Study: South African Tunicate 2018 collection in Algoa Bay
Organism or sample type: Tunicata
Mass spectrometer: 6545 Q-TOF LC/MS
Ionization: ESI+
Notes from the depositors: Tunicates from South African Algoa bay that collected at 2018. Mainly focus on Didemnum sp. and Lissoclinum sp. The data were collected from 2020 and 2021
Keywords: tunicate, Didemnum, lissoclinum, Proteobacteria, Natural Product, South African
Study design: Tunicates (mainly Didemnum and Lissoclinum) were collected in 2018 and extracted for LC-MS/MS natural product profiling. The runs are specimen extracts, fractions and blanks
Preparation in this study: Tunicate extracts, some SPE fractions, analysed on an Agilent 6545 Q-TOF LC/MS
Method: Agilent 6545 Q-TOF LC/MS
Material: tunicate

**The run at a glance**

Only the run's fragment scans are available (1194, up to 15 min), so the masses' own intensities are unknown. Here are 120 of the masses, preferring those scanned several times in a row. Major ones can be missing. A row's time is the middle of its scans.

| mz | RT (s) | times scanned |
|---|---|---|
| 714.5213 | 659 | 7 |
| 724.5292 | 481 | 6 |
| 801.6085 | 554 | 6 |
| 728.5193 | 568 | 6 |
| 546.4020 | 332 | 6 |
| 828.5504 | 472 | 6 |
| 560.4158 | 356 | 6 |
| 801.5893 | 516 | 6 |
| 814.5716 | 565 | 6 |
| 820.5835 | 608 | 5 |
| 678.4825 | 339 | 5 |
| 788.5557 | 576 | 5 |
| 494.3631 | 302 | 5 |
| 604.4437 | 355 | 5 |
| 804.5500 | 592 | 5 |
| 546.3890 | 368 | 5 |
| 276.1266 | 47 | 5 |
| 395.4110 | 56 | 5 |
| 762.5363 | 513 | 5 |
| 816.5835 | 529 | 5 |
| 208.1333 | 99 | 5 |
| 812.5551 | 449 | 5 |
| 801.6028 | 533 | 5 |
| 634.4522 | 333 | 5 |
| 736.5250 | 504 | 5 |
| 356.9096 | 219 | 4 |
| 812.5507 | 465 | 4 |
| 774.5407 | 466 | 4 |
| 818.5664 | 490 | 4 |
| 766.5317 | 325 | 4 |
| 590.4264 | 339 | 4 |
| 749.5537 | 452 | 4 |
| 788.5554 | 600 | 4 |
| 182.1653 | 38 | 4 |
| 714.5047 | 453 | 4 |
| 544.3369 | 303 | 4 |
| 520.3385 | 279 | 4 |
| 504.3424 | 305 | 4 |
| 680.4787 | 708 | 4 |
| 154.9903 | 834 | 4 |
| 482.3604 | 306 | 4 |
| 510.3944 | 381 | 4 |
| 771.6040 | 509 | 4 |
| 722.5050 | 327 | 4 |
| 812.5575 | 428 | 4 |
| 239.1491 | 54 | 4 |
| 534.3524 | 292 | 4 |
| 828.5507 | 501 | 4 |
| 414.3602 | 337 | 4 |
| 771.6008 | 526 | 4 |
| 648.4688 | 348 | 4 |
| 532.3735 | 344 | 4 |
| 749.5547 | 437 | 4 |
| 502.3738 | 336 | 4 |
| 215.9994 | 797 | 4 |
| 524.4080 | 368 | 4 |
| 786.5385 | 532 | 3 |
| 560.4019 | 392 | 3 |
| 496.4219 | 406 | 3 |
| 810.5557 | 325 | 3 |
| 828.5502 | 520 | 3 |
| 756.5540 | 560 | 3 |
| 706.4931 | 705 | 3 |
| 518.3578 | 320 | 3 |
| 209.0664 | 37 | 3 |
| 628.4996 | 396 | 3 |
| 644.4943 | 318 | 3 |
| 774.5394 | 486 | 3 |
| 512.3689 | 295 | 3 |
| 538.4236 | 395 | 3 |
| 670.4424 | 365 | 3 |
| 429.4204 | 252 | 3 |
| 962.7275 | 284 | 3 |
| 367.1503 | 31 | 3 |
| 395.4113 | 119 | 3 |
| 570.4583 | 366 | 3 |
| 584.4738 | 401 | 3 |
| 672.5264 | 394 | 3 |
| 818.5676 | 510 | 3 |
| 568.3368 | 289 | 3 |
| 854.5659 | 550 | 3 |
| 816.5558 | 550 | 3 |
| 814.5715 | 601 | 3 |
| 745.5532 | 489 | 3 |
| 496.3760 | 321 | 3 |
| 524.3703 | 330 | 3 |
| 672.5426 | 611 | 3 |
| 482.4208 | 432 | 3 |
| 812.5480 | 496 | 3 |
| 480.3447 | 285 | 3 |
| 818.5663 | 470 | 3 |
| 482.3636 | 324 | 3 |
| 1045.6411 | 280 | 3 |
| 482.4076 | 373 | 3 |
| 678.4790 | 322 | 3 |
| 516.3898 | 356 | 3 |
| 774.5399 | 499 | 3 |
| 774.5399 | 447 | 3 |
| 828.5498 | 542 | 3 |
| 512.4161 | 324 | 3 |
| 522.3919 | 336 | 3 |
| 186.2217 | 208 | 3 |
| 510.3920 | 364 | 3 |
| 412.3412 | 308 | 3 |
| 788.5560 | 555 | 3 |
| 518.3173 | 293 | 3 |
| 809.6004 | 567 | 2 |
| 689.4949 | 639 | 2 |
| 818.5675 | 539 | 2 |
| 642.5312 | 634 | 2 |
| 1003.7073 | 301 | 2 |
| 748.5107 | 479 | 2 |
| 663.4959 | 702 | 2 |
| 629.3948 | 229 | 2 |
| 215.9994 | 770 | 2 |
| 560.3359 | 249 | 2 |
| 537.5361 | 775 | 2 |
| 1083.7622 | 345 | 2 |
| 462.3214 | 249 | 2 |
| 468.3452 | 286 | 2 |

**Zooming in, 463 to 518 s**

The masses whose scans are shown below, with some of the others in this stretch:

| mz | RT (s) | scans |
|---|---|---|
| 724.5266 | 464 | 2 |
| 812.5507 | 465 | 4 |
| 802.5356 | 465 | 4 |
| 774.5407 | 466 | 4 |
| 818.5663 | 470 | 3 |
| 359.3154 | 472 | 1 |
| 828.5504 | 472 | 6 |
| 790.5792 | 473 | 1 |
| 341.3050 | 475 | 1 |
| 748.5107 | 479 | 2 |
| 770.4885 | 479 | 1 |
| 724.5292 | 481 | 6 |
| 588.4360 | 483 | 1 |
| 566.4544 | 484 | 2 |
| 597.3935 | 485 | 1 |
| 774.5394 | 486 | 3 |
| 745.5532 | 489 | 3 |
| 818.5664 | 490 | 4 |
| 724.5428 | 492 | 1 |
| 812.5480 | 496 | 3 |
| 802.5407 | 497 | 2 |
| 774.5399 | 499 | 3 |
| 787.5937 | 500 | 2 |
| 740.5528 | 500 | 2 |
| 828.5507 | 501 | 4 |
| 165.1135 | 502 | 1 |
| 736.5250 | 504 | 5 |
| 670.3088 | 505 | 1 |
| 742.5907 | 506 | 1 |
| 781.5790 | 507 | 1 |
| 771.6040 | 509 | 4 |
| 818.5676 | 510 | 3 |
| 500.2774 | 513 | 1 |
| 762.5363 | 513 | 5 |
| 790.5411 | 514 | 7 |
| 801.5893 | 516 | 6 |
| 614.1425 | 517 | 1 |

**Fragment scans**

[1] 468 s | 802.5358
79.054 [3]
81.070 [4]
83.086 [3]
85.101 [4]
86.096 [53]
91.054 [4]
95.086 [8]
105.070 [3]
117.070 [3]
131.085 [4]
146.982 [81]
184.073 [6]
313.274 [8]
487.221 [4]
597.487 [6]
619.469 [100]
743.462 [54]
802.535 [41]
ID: C44H78NNaO8P+; most likely C44H78NO8P as [M+Na]+. No structure assigned. Confidence 0.95. Class: Glycerophospholipids.
Fragment ions:
- m/z 81.070 C6H9+
- m/z 86.096 C5H12N+
- m/z 91.054 C7H7+
- m/z 95.086 C7H11+
- m/z 146.982 C2H5NaO4P+
- m/z 313.274 C19H37O3+
- m/z 743.462 C41H69NaO8P+ loss of C3H9N
- m/z 802.535 C44H78NNaO8P+ precursor

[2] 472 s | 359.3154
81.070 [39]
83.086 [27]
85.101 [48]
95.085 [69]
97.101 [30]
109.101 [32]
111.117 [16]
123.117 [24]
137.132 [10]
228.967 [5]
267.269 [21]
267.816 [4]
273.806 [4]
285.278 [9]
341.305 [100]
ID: Level 3: C21H42O4 | [M+H]+ | MG 18:0 or isomer. Class: monoacylglycerol.
Fragment ions:
- m/z 81.070 C6H9+
- m/z 83.086 C6H11+
- m/z 85.101 C6H13+
- m/z 95.085 C7H11+
- m/z 97.101 C7H13+
- m/z 109.101 C8H13+
- m/z 111.117 C8H15+
- m/z 123.117 C9H15+
- m/z 137.132 C10H17+
- m/z 267.269 C18H35O+ loss of C3H8O3
- m/z 285.278 C18H37O2+ loss of C3H6O2
- m/z 341.305 C21H41O3+ loss of H2O

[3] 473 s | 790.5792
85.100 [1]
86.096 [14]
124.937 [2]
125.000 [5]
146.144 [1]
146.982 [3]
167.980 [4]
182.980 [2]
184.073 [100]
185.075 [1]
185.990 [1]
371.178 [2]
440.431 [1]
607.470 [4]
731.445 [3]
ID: [M+H]+ of PC O-38:7, C46H80NO7P. Confidence 0.90.
Fragment ions:
- m/z 86.096 C5H12N+
- m/z 125.000 C2H6O4P+

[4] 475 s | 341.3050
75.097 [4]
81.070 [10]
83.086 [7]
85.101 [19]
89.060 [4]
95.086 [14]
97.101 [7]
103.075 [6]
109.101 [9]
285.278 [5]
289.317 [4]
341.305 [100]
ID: Comes out with scan 2, and the two masses fit one molecule, C21H42O4, as [M+H]+ there and [M+H-H2O]+ here. The ion is then C21H41O3+.
Fragment ions:
- m/z 81.070 C6H9+
- m/z 83.086 C6H11+
- m/z 85.101 C6H13+
- m/z 95.086 C7H11+
- m/z 97.101 C7H13+
- m/z 103.075 C5H11O2+
- m/z 109.101 C8H13+
- m/z 285.278 C18H37O2+ loss of C3H4O
- m/z 341.305 C21H41O3+ precursor

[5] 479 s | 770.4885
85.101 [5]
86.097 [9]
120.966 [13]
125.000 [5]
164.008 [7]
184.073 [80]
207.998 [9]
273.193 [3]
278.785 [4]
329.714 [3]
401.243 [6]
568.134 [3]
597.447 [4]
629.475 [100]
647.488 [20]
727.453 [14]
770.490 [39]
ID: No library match. No confident formula. Small ions: 86.097 C5H12N+, 85.101 C6H13+.

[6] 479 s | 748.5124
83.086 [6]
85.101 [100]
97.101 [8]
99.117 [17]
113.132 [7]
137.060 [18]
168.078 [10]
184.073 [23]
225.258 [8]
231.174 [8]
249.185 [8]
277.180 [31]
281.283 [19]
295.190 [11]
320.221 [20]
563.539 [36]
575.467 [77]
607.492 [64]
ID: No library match. Candidate ion formulas, none certain: C39H75NO10P+, score 0.40. Neutral losses: C2H8NO4P to 607.492. Small ions: 113.132 C8H17+, 99.117 C7H15+, 97.101 C7H13+, 85.101 C6H13+, 83.086 C6H11+.

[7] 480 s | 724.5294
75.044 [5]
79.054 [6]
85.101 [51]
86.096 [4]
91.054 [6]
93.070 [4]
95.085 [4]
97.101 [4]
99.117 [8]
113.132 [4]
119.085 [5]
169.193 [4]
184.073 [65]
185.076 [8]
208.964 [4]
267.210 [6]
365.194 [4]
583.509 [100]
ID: Composition C41H75NO7P+; not identified further. Confidence 0.97. Class: Glycerophospholipids.
Fragment ions:
- m/z 75.044 C3H7O2+
- m/z 79.054 C6H7+
- m/z 85.101 C6H13+
- m/z 86.096 C5H12N+
- m/z 91.054 C7H7+
- m/z 95.085 C7H11+
- m/z 97.101 C7H13+
- m/z 99.117 C7H15+
- m/z 113.132 C8H17+
- m/z 119.085 C9H11+
- m/z 583.509 C39H67O3+ loss of C2H8NO4P

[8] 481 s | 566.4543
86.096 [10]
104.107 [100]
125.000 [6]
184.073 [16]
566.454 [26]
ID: Composition C30H65NO6P+; not identified further. Confidence 1.00. Class: Glycerophospholipids.
Fragment ions:
- m/z 86.096 C5H12N+
- m/z 104.107 C5H14NO+
- m/z 125.000 C2H6O4P+
- m/z 566.454 C30H65NO6P+ precursor

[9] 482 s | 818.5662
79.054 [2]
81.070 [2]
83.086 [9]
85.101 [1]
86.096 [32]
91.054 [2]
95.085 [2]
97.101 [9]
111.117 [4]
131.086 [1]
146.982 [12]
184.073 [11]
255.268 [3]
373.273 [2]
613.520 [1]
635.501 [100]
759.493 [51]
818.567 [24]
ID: C45H82NNaO8P+; most likely C45H82NO8P as [M+Na]+. No structure assigned. Confidence 0.82. Class: Glycerophospholipids.
Fragment ions:
- m/z 83.086 C6H11+
- m/z 86.096 C5H12N+
- m/z 97.101 C7H13+
- m/z 146.982 C2H5NaO4P+
- m/z 759.493 C42H73NaO8P+ loss of C3H9N
- m/z 818.567 C45H82NNaO8P+ precursor

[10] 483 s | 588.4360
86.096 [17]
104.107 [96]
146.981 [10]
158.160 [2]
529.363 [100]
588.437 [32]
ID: Likely the lipid LPC O-22:0 (C30H64NO6P, [M+Na]+). Confidence 0.81.
Fragment ions:
- m/z 86.096 C5H12N+
- m/z 104.107 C5H14NO+
- m/z 146.981 C2H5NaO4P+
- m/z 529.363 C27H55NaO6P+ loss of C3H9N
- m/z 588.437 C30H64NNaO6P+ precursor

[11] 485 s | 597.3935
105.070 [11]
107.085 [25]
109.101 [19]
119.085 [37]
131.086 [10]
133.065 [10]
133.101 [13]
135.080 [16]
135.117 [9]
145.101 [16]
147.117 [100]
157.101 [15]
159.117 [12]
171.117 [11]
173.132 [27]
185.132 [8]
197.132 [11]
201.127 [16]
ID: Composition C40H53O4+; not identified further. Confidence 1.00. Class: Prenol lipids.
Fragment ions:
- m/z 105.070 C8H9+
- m/z 107.085 C8H11+
- m/z 109.101 C8H13+
- m/z 119.085 C9H11+
- m/z 131.086 C10H11+
- m/z 133.065 C9H9O+
- m/z 133.101 C10H13+
- m/z 135.080 C9H11O+
- m/z 135.117 C10H15+
- m/z 145.101 C11H13+
- m/z 147.117 C11H15+
- m/z 157.101 C12H13+
- m/z 159.117 C12H15+
- m/z 171.117 C13H15+
- m/z 173.132 C13H17+
- m/z 185.132 C14H17+
- m/z 197.132 C15H17+
- m/z 201.127 C14H17O+

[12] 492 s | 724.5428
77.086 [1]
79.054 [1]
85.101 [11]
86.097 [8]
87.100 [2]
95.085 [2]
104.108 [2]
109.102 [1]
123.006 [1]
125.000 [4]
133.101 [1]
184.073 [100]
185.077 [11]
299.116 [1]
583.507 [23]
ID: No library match. No confident formula. Small ions: 86.097 C5H12N+, 85.101 C6H13+.

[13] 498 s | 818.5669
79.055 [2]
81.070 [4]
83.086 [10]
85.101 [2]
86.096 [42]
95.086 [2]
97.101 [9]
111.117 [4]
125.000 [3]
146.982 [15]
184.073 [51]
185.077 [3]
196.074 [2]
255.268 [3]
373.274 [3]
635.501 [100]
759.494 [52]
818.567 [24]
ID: C45H82NNaO8P+; most likely C45H82NO8P as [M+Na]+. No structure assigned. Confidence 0.82. Class: Glycerophospholipids.
Fragment ions:
- m/z 83.086 C6H11+
- m/z 86.096 C5H12N+
- m/z 97.101 C7H13+
- m/z 111.117 C8H15+
- m/z 146.982 C2H5NaO4P+
- m/z 759.494 C42H73NaO8P+ loss of C3H9N
- m/z 818.567 C45H82NNaO8P+ precursor

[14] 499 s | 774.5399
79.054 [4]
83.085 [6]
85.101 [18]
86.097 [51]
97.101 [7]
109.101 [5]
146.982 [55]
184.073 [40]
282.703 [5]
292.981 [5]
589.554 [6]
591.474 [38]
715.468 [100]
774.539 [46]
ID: C43H78NNaO7P+; most likely C43H78NO7P as [M+Na]+. No structure assigned. Confidence 0.84. Class: Glycerophospholipids.
Fragment ions:
- m/z 79.054 C6H7+
- m/z 83.085 C6H11+
- m/z 85.101 C6H13+
- m/z 86.097 C5H12N+
- m/z 97.101 C7H13+
- m/z 109.101 C8H13+
- m/z 146.982 C2H5NaO4P+
- m/z 715.468 C40H69NaO7P+ loss of C3H9N
- m/z 774.539 C43H78NNaO7P+ precursor

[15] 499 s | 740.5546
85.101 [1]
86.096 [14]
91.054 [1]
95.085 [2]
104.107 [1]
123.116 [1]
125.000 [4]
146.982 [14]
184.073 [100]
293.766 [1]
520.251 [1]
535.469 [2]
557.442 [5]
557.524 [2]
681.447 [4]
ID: Likely the lipid PC O-34:4 (C42H78NO7P, [M+H]+). Confidence 0.86.
Fragment ions:
- m/z 86.096 C5H12N+

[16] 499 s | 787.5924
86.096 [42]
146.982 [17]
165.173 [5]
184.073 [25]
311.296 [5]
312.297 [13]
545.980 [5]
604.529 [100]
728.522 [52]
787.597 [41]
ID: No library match. No confident formula. Neutral losses: C3H9N to 728.522. Small ions: 86.096 C5H12N+.

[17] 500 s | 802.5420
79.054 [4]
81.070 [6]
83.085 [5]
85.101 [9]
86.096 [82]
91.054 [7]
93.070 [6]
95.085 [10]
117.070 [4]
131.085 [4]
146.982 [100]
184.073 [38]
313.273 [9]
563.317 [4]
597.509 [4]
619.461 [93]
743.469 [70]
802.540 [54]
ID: Tentative composition C44H78NNaO8P+. Confidence 0.66. Class: Glycerophospholipids.
Fragment ions:
- m/z 79.054 C6H7+
- m/z 81.070 C6H9+
- m/z 83.085 C6H11+
- m/z 85.101 C6H13+
- m/z 86.096 C5H12N+
- m/z 91.054 C7H7+
- m/z 93.070 C7H9+
- m/z 95.085 C7H11+
- m/z 117.070 C9H9+
- m/z 131.085 C10H11+
- m/z 146.982 C2H5NaO4P+
- m/z 313.273 C19H37O3+
- m/z 563.317 C31H48O7P+
- m/z 802.540 C44H78NNaO8P+ precursor

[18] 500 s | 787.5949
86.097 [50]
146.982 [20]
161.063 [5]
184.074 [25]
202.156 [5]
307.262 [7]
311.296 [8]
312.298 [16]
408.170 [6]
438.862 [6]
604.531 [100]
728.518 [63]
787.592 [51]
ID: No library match. No confident formula. Neutral losses: C3H9N to 728.518. Small ions: 86.097 C5H12N+.

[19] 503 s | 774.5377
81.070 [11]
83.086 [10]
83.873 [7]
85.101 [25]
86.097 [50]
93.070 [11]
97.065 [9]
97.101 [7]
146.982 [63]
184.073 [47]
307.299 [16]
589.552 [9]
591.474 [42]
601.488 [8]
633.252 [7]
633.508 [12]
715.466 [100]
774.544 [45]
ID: C43H78NNaO7P+; most likely C43H78NO7P as [M+Na]+. No structure assigned. Confidence 0.81. Class: Glycerophospholipids.
Fragment ions:
- m/z 81.070 C6H9+
- m/z 83.086 C6H11+
- m/z 85.101 C6H13+
- m/z 86.097 C5H12N+
- m/z 93.070 C7H9+
- m/z 97.065 C6H9O+
- m/z 97.101 C7H13+
- m/z 146.982 C2H5NaO4P+
- m/z 307.299 C21H39O+
- m/z 715.466 C40H69NaO7P+ loss of C3H9N
- m/z 774.544 C43H78NNaO7P+ precursor

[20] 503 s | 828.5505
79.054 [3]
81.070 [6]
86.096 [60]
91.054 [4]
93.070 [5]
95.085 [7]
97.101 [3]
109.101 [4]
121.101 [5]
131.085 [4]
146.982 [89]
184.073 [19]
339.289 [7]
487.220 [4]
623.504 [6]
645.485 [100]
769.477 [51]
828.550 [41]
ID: C46H80NNaO8P+; most likely C46H80NO8P as [M+Na]+. No structure assigned. Confidence 0.82. Class: Glycerophospholipids.
Fragment ions:
- m/z 81.070 C6H9+
- m/z 86.096 C5H12N+
- m/z 93.070 C7H9+
- m/z 95.085 C7H11+
- m/z 121.101 C9H13+
- m/z 146.982 C2H5NaO4P+
- m/z 339.289 C21H39O3+
- m/z 487.220 C25H37NaO6P+
- m/z 769.477 C43H71NaO8P+ loss of C3H9N
- m/z 828.550 C46H80NNaO8P+ precursor

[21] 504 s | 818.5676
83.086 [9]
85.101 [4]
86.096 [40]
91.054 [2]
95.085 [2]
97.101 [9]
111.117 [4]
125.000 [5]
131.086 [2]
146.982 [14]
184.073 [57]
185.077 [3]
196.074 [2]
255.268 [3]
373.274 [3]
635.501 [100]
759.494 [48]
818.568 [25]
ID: C45H82NNaO8P+; most likely C45H82NO8P as [M+Na]+. No structure assigned. Confidence 0.82. Class: Glycerophospholipids.
Fragment ions:
- m/z 83.086 C6H11+
- m/z 86.096 C5H12N+
- m/z 97.101 C7H13+
- m/z 146.982 C2H5NaO4P+
- m/z 759.494 C42H73NaO8P+ loss of C3H9N
- m/z 818.568 C45H82NNaO8P+ precursor

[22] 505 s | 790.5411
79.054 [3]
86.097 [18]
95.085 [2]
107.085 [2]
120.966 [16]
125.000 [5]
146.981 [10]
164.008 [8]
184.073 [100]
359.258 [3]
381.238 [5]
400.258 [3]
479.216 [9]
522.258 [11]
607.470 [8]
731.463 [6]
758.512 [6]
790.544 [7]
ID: Tentative composition C45H77NO8P+. Confidence 0.65.
Fragment ions:
- m/z 86.097 C5H12N+
- m/z 125.000 C2H6O4P+
- m/z 381.238 C18H38O6P+
- m/z 522.258 C27H41NO7P+
- m/z 731.463 C42H68O8P+ loss of C3H9N
- m/z 758.512 C44H73NO7P+ loss of CH4O
- m/z 790.544 C45H77NO8P+ precursor

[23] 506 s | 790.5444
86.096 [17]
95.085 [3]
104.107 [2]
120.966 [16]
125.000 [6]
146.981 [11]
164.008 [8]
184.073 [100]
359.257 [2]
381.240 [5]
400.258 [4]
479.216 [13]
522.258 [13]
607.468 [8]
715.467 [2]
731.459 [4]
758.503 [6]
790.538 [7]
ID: Tentative composition C45H77NO8P+. Confidence 0.65. Class: Glycerophospholipids.
Fragment ions:
- m/z 86.096 C5H12N+
- m/z 125.000 C2H6O4P+
- m/z 790.538 C45H77NO8P+ precursor

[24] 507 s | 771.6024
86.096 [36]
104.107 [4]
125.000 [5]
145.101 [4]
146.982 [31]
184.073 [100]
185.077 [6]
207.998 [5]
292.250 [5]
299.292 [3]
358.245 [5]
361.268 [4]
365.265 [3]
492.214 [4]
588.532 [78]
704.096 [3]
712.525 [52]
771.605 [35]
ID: Tentative composition C41H85N2NaO7P+. Confidence 0.72.
Fragment ions:
- m/z 86.096 C5H12N+
- m/z 104.107 C5H14NO+
- m/z 145.101 C11H13+
- m/z 146.982 C2H5NaO4P+
- m/z 207.998 C3H8NNaO6P+
- m/z 292.250 C15H34NO4+
- m/z 712.525 C38H76NNaO7P+ loss of C3H9N
- m/z 771.605 C41H85N2NaO7P+ precursor

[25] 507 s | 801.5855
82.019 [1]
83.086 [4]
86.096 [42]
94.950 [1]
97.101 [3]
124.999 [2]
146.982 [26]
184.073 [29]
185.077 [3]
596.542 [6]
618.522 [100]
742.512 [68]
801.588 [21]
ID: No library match. No confident formula. Neutral losses: C3H9N to 742.512. Small ions: 86.096 C5H12N+.

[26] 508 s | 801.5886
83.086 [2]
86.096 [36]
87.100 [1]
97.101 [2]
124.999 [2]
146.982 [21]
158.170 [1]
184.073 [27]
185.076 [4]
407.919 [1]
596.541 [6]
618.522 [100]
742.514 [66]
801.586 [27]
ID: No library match. No confident formula. Neutral losses: C3H9N to 742.514. Small ions: 86.096 C5H12N+.

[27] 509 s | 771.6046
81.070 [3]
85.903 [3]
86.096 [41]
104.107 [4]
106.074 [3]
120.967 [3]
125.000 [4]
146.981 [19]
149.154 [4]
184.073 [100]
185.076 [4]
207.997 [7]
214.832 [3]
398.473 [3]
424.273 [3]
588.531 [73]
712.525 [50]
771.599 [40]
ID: Tentative composition C41H85N2NaO7P+. Confidence 0.72.
Fragment ions:
- m/z 86.096 C5H12N+
- m/z 146.981 C2H5NaO4P+
- m/z 207.997 C3H8NNaO6P+
- m/z 712.525 C38H76NNaO7P+ loss of C3H9N
- m/z 771.599 C41H85N2NaO7P+ precursor

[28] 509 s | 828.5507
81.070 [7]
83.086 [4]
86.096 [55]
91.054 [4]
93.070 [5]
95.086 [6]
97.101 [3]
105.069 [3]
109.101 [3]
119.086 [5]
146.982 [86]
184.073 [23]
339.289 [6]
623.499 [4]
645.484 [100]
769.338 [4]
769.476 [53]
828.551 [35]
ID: C46H80NNaO8P+; most likely C46H80NO8P as [M+Na]+. No structure assigned. Confidence 0.82.
Fragment ions:
- m/z 81.070 C6H9+
- m/z 86.096 C5H12N+
- m/z 91.054 C7H7+
- m/z 93.070 C7H9+
- m/z 95.086 C7H11+
- m/z 119.086 C9H11+
- m/z 146.982 C2H5NaO4P+
- m/z 769.476 C43H71NaO8P+ loss of C3H9N
- m/z 828.551 C46H80NNaO8P+ precursor

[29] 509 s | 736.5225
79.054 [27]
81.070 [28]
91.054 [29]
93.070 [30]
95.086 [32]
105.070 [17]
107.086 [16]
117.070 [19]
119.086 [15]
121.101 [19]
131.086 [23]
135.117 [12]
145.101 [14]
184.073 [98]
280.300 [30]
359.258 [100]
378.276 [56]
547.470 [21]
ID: Composition C42H75NO7P+; not identified further. Confidence 0.98. Class: Glycerophospholipids.
Fragment ions:
- m/z 79.054 C6H7+
- m/z 81.070 C6H9+
- m/z 91.054 C7H7+
- m/z 93.070 C7H9+
- m/z 95.086 C7H11+
- m/z 105.070 C8H9+
- m/z 107.086 C8H11+
- m/z 117.070 C9H9+
- m/z 119.086 C9H11+
- m/z 121.101 C9H13+
- m/z 131.086 C10H11+
- m/z 135.117 C10H15+
- m/z 145.101 C11H13+
- m/z 280.300 C19H38N+
- m/z 359.258 C23H35O3+
- m/z 378.276 C19H41NO4P+
- m/z 547.470 C35H63O4+ loss of C7H12NO3P

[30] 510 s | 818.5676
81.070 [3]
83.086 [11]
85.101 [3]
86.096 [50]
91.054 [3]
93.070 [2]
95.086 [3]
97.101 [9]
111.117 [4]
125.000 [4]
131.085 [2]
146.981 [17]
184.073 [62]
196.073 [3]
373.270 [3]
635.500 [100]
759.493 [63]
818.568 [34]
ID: C45H82NNaO8P+; most likely C45H82NO8P as [M+Na]+. No structure assigned. Confidence 0.82. Class: Glycerophospholipids.
Fragment ions:
- m/z 83.086 C6H11+
- m/z 86.096 C5H12N+
- m/z 97.101 C7H13+
- m/z 111.117 C8H15+
- m/z 146.981 C2H5NaO4P+
- m/z 759.493 C42H73NaO8P+ loss of C3H9N
- m/z 818.568 C45H82NNaO8P+ precursor

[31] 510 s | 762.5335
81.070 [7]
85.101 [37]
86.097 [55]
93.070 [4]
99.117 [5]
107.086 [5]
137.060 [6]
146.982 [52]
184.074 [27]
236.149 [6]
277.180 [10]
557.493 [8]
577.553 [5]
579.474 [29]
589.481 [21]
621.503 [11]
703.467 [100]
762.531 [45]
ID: Level 3: DGTS 37:10 | C47H71NO7 | [M+H]+.
Fragment ions:
- m/z 81.070 C6H9+
- m/z 85.101 C6H13+
- m/z 93.070 C7H9+
- m/z 99.117 C7H15+
- m/z 107.086 C8H11+
- m/z 137.060 C8H9O2+
- m/z 236.149 C10H22NO5+
- m/z 277.180 C17H25O3+
- m/z 557.493 C37H65O3+
- m/z 579.474 C39H63O3+ loss of C8H9NO4
- m/z 589.481 C37H65O5+ loss of C10H7NO2
- m/z 621.503 C45H65O+ loss of C2H7NO6
- m/z 762.531 C47H72NO7+ precursor

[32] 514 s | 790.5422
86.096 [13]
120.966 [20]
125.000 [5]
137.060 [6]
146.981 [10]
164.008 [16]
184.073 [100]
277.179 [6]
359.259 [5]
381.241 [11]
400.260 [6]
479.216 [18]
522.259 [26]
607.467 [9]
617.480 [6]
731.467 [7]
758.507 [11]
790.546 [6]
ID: Tentative composition C45H77NO8P+. Confidence 0.65. Class: Glycerophospholipids.
Fragment ions:
- m/z 86.096 C5H12N+
- m/z 125.000 C2H6O4P+
- m/z 137.060 C8H9O2+
- m/z 277.179 C17H25O3+
- m/z 359.259 C23H35O3+
- m/z 400.260 C21H39NO4P+
- m/z 479.216 C25H36O7P+
- m/z 522.259 C27H41NO7P+
- m/z 731.467 C42H68O8P+ loss of C3H9N
- m/z 790.546 C45H77NO8P+ precursor

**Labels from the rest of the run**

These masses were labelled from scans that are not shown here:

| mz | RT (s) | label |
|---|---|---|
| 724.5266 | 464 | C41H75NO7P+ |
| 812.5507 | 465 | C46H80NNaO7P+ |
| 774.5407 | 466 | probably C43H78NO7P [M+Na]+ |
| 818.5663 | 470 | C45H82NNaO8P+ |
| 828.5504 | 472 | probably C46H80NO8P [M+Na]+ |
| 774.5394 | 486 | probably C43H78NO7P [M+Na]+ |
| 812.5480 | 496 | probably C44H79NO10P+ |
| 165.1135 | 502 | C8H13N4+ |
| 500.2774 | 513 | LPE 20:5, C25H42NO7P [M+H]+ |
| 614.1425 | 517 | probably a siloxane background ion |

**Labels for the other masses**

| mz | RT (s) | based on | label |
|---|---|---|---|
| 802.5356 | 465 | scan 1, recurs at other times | probably C44H78NO8P [M+Na]+ (perhaps background, or a peak's tail) |
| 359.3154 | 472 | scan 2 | tentatively MG 18:0 or an isomer, C21H42O4 [M+H]+ |
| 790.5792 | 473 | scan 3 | PC O-38:7, C46H80NO7P [M+H]+ |
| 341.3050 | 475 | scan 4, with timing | probably [M+H-H2O]+ of the molecule that gives 359.3154 (tentatively MG 18:0 or an isomer) |
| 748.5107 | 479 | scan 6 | not assigned |
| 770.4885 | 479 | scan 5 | not assigned |
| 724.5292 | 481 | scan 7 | C41H75NO7P+ |
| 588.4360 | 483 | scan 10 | likely LPC O-22:0, C30H64NO6P [M+Na]+ |
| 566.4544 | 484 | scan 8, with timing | probably [M+H]+ of the molecule that gives 588.4360 (likely LPC O-22:0) |
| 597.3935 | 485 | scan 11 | C40H53O4+ |
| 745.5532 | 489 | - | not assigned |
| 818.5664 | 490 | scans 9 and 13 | probably C45H82NO8P [M+Na]+ |
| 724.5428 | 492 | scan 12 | not assigned |
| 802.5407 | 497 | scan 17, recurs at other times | tentatively C44H78NNaO8P+ (perhaps background, or a peak's tail) |
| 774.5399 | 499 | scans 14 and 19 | probably C43H78NO7P [M+Na]+ |
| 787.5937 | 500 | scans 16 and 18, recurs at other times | not assigned (perhaps background, or a peak's tail) |
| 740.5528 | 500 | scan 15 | likely PC O-34:4, C42H78NO7P [M+H]+ |
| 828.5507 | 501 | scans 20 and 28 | probably C46H80NO8P [M+Na]+ |
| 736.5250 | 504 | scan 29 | C42H75NO7P+ |
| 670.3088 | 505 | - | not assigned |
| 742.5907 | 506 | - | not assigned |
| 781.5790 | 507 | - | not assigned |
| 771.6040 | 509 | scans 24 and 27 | tentatively C41H85N2NaO7P+ |
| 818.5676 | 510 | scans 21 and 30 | probably C45H82NO8P [M+Na]+ |
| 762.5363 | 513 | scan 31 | DGTS 37:10, C47H71NO7 [M+H]+ |
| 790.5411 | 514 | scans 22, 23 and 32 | tentatively C45H77NO8P+ |
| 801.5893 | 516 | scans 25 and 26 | not assigned |

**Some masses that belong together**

- At 472 s, 2 masses probably come from one molecule, tentatively MG 18:0 or an isomer (C21H42O4): 359.3154 [M+H]+ and 341.3050 [M+H-H2O]+.
- At 483 s, 2 masses probably come from one molecule, likely LPC O-22:0 (C30H64NO6P): 588.4360 [M+Na]+ and 566.4544 [M+H]+.